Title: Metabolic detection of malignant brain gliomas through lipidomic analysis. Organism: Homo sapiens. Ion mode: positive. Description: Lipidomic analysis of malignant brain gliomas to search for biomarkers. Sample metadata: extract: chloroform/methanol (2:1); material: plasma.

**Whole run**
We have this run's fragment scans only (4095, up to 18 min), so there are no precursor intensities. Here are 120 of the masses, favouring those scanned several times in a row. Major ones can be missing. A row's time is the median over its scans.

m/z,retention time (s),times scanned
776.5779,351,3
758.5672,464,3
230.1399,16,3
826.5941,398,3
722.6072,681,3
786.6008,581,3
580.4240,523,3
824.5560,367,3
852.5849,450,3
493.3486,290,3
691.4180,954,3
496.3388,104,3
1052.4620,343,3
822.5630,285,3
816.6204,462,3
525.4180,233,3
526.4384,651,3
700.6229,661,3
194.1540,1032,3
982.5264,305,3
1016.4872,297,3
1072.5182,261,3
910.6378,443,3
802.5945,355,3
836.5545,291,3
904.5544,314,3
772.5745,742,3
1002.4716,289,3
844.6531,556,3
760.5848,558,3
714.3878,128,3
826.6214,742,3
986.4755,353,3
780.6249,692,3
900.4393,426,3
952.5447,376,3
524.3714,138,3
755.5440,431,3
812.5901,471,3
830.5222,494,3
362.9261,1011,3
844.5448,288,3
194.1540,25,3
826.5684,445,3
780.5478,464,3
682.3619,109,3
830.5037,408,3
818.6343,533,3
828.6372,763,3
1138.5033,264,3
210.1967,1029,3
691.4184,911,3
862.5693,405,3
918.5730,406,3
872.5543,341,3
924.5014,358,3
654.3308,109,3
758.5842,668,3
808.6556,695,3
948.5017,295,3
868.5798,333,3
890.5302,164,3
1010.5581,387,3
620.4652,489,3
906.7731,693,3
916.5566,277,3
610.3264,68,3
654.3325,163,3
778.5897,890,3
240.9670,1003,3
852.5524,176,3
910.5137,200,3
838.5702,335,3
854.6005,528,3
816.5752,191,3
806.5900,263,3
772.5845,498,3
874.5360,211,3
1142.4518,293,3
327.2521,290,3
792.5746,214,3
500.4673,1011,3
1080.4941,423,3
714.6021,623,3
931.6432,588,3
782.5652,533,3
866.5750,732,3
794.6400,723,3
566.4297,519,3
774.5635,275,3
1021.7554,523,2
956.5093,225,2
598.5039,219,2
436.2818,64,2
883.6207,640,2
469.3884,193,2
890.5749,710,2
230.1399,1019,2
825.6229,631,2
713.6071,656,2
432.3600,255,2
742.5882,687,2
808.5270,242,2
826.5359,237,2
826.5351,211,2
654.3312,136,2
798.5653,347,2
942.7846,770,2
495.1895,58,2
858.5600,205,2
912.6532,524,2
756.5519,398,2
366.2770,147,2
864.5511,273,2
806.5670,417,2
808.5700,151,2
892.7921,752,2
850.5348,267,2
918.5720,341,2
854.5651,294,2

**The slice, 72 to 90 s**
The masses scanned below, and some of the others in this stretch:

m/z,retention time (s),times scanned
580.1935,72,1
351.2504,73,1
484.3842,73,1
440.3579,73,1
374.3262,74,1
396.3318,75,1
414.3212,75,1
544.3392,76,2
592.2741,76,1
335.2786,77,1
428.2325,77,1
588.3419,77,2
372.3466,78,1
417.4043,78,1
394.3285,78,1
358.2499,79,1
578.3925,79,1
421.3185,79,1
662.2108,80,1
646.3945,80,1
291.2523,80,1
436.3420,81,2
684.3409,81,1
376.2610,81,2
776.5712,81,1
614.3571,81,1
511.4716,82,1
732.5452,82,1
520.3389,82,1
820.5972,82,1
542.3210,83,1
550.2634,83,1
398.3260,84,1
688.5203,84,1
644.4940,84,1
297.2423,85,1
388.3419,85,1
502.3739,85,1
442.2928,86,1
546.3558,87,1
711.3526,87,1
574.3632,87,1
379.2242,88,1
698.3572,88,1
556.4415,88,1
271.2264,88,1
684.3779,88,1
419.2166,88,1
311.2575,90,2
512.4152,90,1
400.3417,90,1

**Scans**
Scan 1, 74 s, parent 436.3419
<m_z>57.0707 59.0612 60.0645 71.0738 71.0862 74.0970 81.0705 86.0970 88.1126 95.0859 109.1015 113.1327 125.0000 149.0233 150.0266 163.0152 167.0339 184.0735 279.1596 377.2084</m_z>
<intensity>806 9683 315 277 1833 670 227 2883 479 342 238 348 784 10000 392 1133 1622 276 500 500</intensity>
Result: Best ion formula, uncertain: C26H46NO4+. Confidence 0.82. Class: Benzene and substituted derivatives.
Annotated peaks: 57.0707 C4H9+; 71.0862 C5H11+; 149.0233 C8H5O3+; 167.0339 C8H7O4+; 279.1596 C16H23O4+ (loss of C10H23N)

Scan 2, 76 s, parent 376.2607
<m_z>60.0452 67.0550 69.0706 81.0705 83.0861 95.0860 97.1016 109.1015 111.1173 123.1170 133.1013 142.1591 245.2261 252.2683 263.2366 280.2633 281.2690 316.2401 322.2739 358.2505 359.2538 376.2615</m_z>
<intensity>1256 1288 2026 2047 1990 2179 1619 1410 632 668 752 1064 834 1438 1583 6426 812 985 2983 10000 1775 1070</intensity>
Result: Best ion formula, uncertain: C20H39ClNO3+. Confidence 0.54.
Annotated peaks: 60.0452 C2H6NO+; 67.0550 C5H7+; 69.0706 C5H9+; 81.0705 C6H9+; 83.0861 C6H11+; 95.0860 C7H11+; 97.1016 C7H13+; 109.1015 C8H13+; 111.1173 C8H15+; 123.1170 C9H15+; 133.1013 C10H13+; 142.1591 C9H20N+; 245.2261 C18H29+; 252.2683 C17H34N+ (loss of C3H5ClO3); 263.2366 C18H31O+; 280.2633 C18H34NO+ (loss of C2H5ClO2); 316.2401 C18H35ClNO+ (loss of C2H4O2); 322.2739 C20H36NO2+; 358.2505 C20H37ClNO2+ (loss of H2O); 376.2615 precursor

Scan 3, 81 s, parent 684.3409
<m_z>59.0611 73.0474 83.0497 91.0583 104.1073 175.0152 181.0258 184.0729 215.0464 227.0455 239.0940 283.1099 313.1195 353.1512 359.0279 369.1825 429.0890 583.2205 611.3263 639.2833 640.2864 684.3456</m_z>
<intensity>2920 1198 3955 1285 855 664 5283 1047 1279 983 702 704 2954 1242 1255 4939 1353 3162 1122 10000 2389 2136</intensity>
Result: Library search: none. Formula: undetermined. Losses from the precursor: C2H7N to 639.2833. Small ions: 104.1073 C5H14NO+, 59.0611 C2H7N2+.

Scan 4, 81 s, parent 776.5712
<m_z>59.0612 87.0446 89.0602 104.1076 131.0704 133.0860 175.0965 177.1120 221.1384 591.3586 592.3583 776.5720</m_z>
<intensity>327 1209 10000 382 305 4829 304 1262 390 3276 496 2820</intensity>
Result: Best ion formula, uncertain: C38H82NO14+. Confidence 0.50. Class: Organooxygen compounds.
Annotated peaks: 87.0446 C4H7O2+; 89.0602 C4H9O2+; 133.0860 C6H13O3+; 177.1120 C8H17O4+; 591.3586 C26H55O14+ (loss of C12H27N); 592.3583 C25H54NO14+ (loss of C13H28); 776.5720 precursor
Chance of each structure for C38H78O14 [M+NH4]+: CCCCCCCCCCCCOCCOCCOCCOCCOCCOCCOCCOCCOCCOCCOCCOCCOCCO 0.42; not listed 0.58

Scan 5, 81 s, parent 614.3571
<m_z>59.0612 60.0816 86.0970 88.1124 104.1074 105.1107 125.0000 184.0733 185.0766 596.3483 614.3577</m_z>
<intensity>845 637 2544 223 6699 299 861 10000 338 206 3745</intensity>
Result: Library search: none. Formula: undetermined. Small ions: 104.1074 C5H14NO+, 86.0970 C5H12N+, 60.0816 C3H10N+, 59.0612 C2H7N2+. Commonly read as 104.1074 (choline), though other structures fit.

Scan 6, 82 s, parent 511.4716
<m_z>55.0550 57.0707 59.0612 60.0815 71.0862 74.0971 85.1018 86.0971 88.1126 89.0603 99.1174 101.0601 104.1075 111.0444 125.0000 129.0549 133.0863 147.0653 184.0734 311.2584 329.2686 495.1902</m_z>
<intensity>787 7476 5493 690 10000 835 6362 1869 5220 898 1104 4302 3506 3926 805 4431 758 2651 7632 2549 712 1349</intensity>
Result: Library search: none. Formula: undetermined. Small ions: 104.1075 C5H14NO+, 99.1174 C7H15+, 89.0603 C4H9O2+, 88.1126 C5H14N+, 86.0971 C5H12N+, 85.1018 C6H13+, 74.0971 C4H12N+, 71.0862 C5H11+, 60.0815 C3H10N+, 59.0612 C2H7N2+, 57.0707 C4H9+, 55.0550 C4H7+. Commonly read as 104.1075 (choline), though other structures fit.

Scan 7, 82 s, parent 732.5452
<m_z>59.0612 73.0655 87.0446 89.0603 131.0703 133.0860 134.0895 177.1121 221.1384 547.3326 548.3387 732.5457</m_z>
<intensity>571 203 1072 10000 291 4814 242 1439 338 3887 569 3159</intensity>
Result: [M+NH4]+ of C36H74O13; a weak lead is CCCCCCCCCCCCOCCOCCOCCOCCOCCOCCOCCOCCOCCOCCOCCOCCO or something close to it. Confidence 0.56. Class: Organooxygen compounds.
Annotated peaks: 87.0446 C4H7O2+; 89.0603 C4H9O2+; 133.0860 C6H13O3+; 177.1121 C8H17O4+; 547.3326 C24H51O13+ (loss of C12H27N); 732.5457 precursor

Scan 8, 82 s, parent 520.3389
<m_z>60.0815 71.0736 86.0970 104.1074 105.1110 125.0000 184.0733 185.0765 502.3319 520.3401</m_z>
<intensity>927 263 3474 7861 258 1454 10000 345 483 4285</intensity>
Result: Level 3: LPC 18:2 | C26H50NO7P | [M+H]+. Double-bond position and branching are not determined.
Annotated peaks: 60.0815 C3H10N+; 86.0970 C5H12N+; 104.1074 C5H14NO+; 125.0000 C2H6O4P+; 502.3319 C26H49NO6P+ (loss of H2O); 520.3401 precursor

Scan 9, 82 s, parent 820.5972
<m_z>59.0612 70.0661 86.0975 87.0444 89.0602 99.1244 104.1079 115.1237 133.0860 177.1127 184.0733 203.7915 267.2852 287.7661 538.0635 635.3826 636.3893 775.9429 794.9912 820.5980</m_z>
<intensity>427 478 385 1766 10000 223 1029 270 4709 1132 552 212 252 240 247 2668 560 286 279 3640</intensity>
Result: Best ion formula, uncertain: C40H86NO15+. Confidence 0.61.
Annotated peaks: 87.0444 C4H7O2+; 89.0602 C4H9O2+; 133.0860 C6H13O3+; 177.1127 C8H17O4+; 635.3826 C28H59O15+ (loss of C12H27N); 820.5980 precursor
Chance of each structure for C40H82O15 [M+NH4]+: CCCCCCCCCCCCOCCOCCOCCOCCOCCOCCOCCOCCOCCOCCOCCOCCOCCOCCO 0.33; not listed 0.67

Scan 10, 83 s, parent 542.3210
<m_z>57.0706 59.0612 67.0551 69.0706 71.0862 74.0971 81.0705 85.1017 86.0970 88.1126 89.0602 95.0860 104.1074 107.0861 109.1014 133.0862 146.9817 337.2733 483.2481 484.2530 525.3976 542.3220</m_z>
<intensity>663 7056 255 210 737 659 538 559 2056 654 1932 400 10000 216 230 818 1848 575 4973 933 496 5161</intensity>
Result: Comes out with scan 8, and together they fit one molecule, C26H50NO7P, as [M+H]+ there and [M+Na]+ here. The ion is then C26H50NNaO7P+.
Annotated peaks: 57.0706 C4H9+; 71.0862 C5H11+; 74.0971 C4H12N+; 81.0705 C6H9+; 85.1017 C6H13+; 86.0970 C5H12N+; 88.1126 C5H14N+; 95.0860 C7H11+; 104.1074 C5H14NO+; 146.9817 C2H5NaO4P+; 483.2481 C23H41NaO7P+ (loss of C3H9N); 542.3220 precursor

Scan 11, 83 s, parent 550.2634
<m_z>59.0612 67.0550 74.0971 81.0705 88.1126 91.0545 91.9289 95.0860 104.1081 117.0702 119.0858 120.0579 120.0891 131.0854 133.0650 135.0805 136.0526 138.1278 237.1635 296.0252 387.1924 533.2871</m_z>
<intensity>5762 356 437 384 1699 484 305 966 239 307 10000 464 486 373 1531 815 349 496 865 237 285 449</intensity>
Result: Best ion formula, uncertain: C24H36N7O8+. The call may need more than this one scan. Confidence 0.52.
Annotated peaks: 59.0612 C2H7N2+; 74.0971 C4H12N+; 88.1126 C5H14N+; 91.0545 C7H7+; 95.0860 C7H11+; 119.0858 C9H11+; 133.0650 C9H9O+; 135.0805 C9H11O+; 138.1278 C9H16N+; 237.1635 C18H21+
Chance of each structure for C24H35N7O8 [M+H]+: NC(=O)CCC(N)C(=O)NC(CCC(N)=O)C(=O)NC(CCC(N)=O)C(=O)NC(Cc1ccccc1)C(=O)O (in silico) 0.10; not listed 0.90

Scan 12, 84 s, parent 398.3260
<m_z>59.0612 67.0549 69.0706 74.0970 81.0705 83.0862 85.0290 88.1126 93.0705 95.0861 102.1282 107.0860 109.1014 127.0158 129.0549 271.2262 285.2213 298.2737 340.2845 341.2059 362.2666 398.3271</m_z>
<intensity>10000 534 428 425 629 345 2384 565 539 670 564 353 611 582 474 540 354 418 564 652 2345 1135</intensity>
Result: Ion formula C23H44NO4+; adduct and structure open. A better scan would help confirm this. Much of the strong signal is not assigned to this ion.

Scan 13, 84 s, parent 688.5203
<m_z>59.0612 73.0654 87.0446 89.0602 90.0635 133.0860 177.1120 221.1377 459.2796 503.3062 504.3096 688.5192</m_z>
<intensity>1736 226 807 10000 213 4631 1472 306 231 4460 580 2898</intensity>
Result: Likely formula C34H70O12 ([M+NH4]+, ion C34H74NO12+). Confidence 0.88.
Annotated peaks: 87.0446 C4H7O2+; 89.0602 C4H9O2+; 133.0860 C6H13O3+; 177.1120 C8H17O4+; 503.3062 C22H47O12+ (loss of C12H27N); 688.5192 precursor
Chance of each structure for C34H70O12 [M+NH4]+: CCCCCCCCCCCCOCCOCCOCCOCCOCCOCCOCCOCCOCCOCCOCCO 0.36; CCCCCCCCCCC(C)OCCOCCOCCOCCOCCOCCOCCOCCOCCOCCOCCO (in silico) 0.04; not listed 0.60

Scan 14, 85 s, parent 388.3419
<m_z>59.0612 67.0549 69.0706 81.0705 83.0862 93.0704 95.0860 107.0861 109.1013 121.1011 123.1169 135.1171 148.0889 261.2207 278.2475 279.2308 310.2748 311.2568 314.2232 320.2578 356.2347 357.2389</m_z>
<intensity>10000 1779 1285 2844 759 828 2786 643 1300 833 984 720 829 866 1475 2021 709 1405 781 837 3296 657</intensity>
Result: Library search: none. Formula: undetermined. Small ions: 135.1171 C10H15+, 123.1169 C9H15+, 121.1011 C9H13+, 109.1013 C8H13+, 107.0861 C8H11+, 95.0860 C7H11+, 93.0704 C7H9+, 83.0862 C6H11+, 81.0705 C6H9+, 69.0706 C5H9+, 67.0549 C5H7+, 59.0612 C2H7N2+.

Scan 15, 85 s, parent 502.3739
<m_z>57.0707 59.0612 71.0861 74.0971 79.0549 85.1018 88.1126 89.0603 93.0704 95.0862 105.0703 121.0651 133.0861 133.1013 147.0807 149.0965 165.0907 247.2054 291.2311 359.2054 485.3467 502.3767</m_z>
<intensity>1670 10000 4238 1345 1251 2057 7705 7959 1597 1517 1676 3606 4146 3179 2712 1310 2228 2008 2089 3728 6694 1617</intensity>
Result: Best ion formula, uncertain: C27H52NO7+. Confidence 0.74.
Annotated peaks: 57.0707 C4H9+; 71.0861 C5H11+; 79.0549 C6H7+; 85.1018 C6H13+; 93.0704 C7H9+; 95.0862 C7H11+; 105.0703 C8H9+; 121.0651 C8H9O+; 133.1013 C10H13+; 147.0807 C10H11O+; 149.0965 C10H13O+; 165.0907 C10H13O2+; 247.2054 C17H27O+; 359.2054 C18H31O7+ (loss of C9H21N); 485.3467 C27H49O7+ (loss of NH3); 502.3767 precursor

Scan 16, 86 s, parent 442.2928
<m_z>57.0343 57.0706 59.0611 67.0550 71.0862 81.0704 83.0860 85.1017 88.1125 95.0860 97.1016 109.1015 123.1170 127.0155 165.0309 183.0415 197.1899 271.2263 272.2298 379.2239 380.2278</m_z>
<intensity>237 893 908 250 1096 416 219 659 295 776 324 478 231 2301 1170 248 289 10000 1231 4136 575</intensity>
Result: Likely formula C20H41O7P ([M+NH4]+, ion C20H45NO7P+). Confidence 0.86.
Annotated peaks: 57.0706 C4H9+; 71.0862 C5H11+; 81.0704 C6H9+; 85.1017 C6H13+; 95.0860 C7H11+; 109.1015 C8H13+; 127.0155 C2H8O4P+; 165.0309 C5H10O4P+; 271.2263 C16H31O3+; 379.2239 C18H36O6P+
Chance of each structure for C20H41O7P [M+NH4]+: CCCCCCCCCCCCC(=O)OCC(O)COP(=O)(OCC)OCC (in silico) 0.16; not listed 0.84

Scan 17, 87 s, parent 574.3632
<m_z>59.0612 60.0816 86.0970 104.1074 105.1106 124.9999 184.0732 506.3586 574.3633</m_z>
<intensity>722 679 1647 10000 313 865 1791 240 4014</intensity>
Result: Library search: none. Formula: undetermined. Small ions: 104.1074 C5H14NO+, 86.0970 C5H12N+, 60.0816 C3H10N+, 59.0612 C2H7N2+. Commonly read as 104.1074 (choline), though other structures fit.

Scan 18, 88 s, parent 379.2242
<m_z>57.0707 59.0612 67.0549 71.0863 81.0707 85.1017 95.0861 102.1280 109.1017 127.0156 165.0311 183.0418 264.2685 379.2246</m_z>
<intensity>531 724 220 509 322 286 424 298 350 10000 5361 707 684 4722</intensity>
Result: Best ion formula, uncertain: C18H36O6P+. Possibly formed in the source. Confidence 0.70.
Annotated peaks: 57.0707 C4H9+; 71.0863 C5H11+; 95.0861 C7H11+; 127.0156 C2H8O4P+; 165.0311 C5H10O4P+; 183.0418 C5H12O5P+ (loss of C13H24O); 379.2246 precursor

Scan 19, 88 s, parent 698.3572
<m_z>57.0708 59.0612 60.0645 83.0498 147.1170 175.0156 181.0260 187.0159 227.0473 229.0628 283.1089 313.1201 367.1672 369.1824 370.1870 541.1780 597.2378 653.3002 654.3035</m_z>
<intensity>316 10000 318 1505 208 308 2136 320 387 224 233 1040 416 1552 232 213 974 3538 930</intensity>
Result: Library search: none. Formula: undetermined. Losses from the precursor: C2H7N to 653.3002. Small ions: 83.0498 C5H7O+, 59.0612 C2H7N2+.

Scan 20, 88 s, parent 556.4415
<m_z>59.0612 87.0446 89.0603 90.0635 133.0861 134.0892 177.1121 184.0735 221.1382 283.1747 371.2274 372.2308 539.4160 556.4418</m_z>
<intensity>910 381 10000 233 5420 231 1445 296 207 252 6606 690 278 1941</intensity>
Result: [M+NH4]+ of C28H58O9; probably Octaethylene glycol monododecyl ether, CCCCCCCCCCCCOCCOCCOCCOCCOCCOCCOCCOCCO or a near isomer. Confidence 0.74.
Annotated peaks: 89.0603 C4H9O2+; 133.0861 C6H13O3+; 177.1121 C8H17O4+; 371.2274 C16H35O9+ (loss of C12H27N); 556.4418 precursor

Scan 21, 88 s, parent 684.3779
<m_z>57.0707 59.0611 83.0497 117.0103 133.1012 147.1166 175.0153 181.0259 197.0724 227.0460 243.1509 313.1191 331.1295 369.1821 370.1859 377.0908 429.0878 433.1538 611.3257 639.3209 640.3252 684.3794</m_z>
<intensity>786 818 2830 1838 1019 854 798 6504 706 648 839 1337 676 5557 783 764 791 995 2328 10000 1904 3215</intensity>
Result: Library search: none. Formula: undetermined. Losses from the precursor: C2H7N to 639.3209. Small ions: 147.1166 C11H15+, 133.1012 C10H13+, 59.0611 C2H7N2+, 57.0707 C4H9+.

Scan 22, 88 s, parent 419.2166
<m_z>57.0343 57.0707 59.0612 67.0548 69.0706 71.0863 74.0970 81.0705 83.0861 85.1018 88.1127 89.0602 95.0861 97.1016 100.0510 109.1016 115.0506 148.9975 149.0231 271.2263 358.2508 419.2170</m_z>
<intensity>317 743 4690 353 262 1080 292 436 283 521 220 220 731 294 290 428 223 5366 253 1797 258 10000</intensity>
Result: Best ion formula, uncertain: C18H37NaO7P+. Confidence 0.57.
Annotated peaks: 57.0343 C3H5O+; 57.0707 C4H9+; 67.0548 C5H7+; 69.0706 C5H9+; 71.0863 C5H11+; 81.0705 C6H9+; 83.0861 C6H11+; 85.1018 C6H13+; 89.0602 C4H9O2+; 95.0861 C7H11+; 97.1016 C7H13+; 109.1016 C8H13+; 148.9975 C2H7NaO4P+; 149.0231 C8H5O3+; 271.2263 C16H31O3+ (loss of C2H6NaO4P); 419.2170 precursor
Chance of each structure for C18H37O7P [M+Na]+: CCCCCCCCCCCCC(=O)OCC(O)COP(=O)(OC)OC (in silico) 0.15; not listed 0.85

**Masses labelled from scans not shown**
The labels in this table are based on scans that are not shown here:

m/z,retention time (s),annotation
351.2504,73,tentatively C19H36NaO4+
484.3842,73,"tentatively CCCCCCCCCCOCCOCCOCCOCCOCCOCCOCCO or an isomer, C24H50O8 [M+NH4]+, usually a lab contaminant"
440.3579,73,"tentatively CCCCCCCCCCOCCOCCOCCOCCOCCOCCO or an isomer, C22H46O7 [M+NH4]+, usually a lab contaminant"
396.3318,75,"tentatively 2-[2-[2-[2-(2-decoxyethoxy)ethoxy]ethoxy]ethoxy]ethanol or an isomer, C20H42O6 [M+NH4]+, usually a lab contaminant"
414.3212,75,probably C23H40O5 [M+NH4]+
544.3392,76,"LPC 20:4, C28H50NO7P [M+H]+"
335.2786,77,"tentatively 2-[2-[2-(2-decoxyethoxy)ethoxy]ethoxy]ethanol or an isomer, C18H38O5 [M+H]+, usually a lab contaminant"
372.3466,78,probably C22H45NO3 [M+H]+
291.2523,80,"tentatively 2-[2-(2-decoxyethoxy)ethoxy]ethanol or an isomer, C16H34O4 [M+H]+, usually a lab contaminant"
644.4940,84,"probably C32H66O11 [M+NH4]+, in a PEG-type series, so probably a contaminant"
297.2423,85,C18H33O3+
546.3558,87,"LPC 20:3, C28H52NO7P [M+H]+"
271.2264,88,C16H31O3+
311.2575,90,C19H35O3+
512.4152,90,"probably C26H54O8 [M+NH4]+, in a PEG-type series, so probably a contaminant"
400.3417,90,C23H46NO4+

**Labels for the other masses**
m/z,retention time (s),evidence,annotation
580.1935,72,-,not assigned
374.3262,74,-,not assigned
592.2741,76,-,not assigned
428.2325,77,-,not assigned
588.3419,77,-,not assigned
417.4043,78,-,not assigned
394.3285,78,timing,probably [M+Na]+ of the molecule that gives 372.3466 (C22H45NO3)
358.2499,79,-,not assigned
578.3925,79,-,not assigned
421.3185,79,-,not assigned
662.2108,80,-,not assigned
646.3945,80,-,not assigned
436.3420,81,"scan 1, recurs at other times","tentatively C26H46NO4+ (perhaps background, or a peak's tail)"
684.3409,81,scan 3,not assigned
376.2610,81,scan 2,tentatively C20H39ClNO3+
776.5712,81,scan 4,tentatively C38H82NO14+
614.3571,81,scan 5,not assigned
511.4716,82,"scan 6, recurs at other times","not assigned (perhaps background, or a peak's tail)"
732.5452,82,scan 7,"tentatively CCCCCCCCCCCCOCCOCCOCCOCCOCCOCCOCCOCCOCCOCCOCCOCCO or an isomer, C36H74O13 [M+NH4]+, usually a lab contaminant"
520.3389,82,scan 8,"LPC 18:2, C26H50NO7P [M+H]+"
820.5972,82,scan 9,tentatively C40H86NO15+
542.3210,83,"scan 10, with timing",probably [M+Na]+ of the molecule that gives 520.3389 (LPC 18:2)
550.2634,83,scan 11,tentatively C24H36N7O8+
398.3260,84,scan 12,probably C23H44NO4+ (the spectrum may be mixed)
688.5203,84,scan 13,probably C34H70O12 [M+NH4]+
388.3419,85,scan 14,not assigned
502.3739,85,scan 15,tentatively C27H52NO7+
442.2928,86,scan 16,probably C20H41O7P [M+NH4]+
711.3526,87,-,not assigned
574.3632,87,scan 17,not assigned
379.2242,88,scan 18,tentatively C18H36O6P+
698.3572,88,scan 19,not assigned
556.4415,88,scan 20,"likely Octaethylene glycol monododecyl ether or an isomer, C28H58O9 [M+NH4]+, usually a lab contaminant"
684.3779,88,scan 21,not assigned
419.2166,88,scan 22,tentatively C18H37NaO7P+

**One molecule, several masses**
- At 78 s, 2 masses probably come from one molecule, C22H45NO3: 372.3466 [M+H]+ and 394.3285 [M+Na]+.
- At 82 s, 2 masses probably come from one molecule, LPC 18:2 (C26H50NO7P): 520.3389 [M+H]+ and 542.3210 [M+Na]+.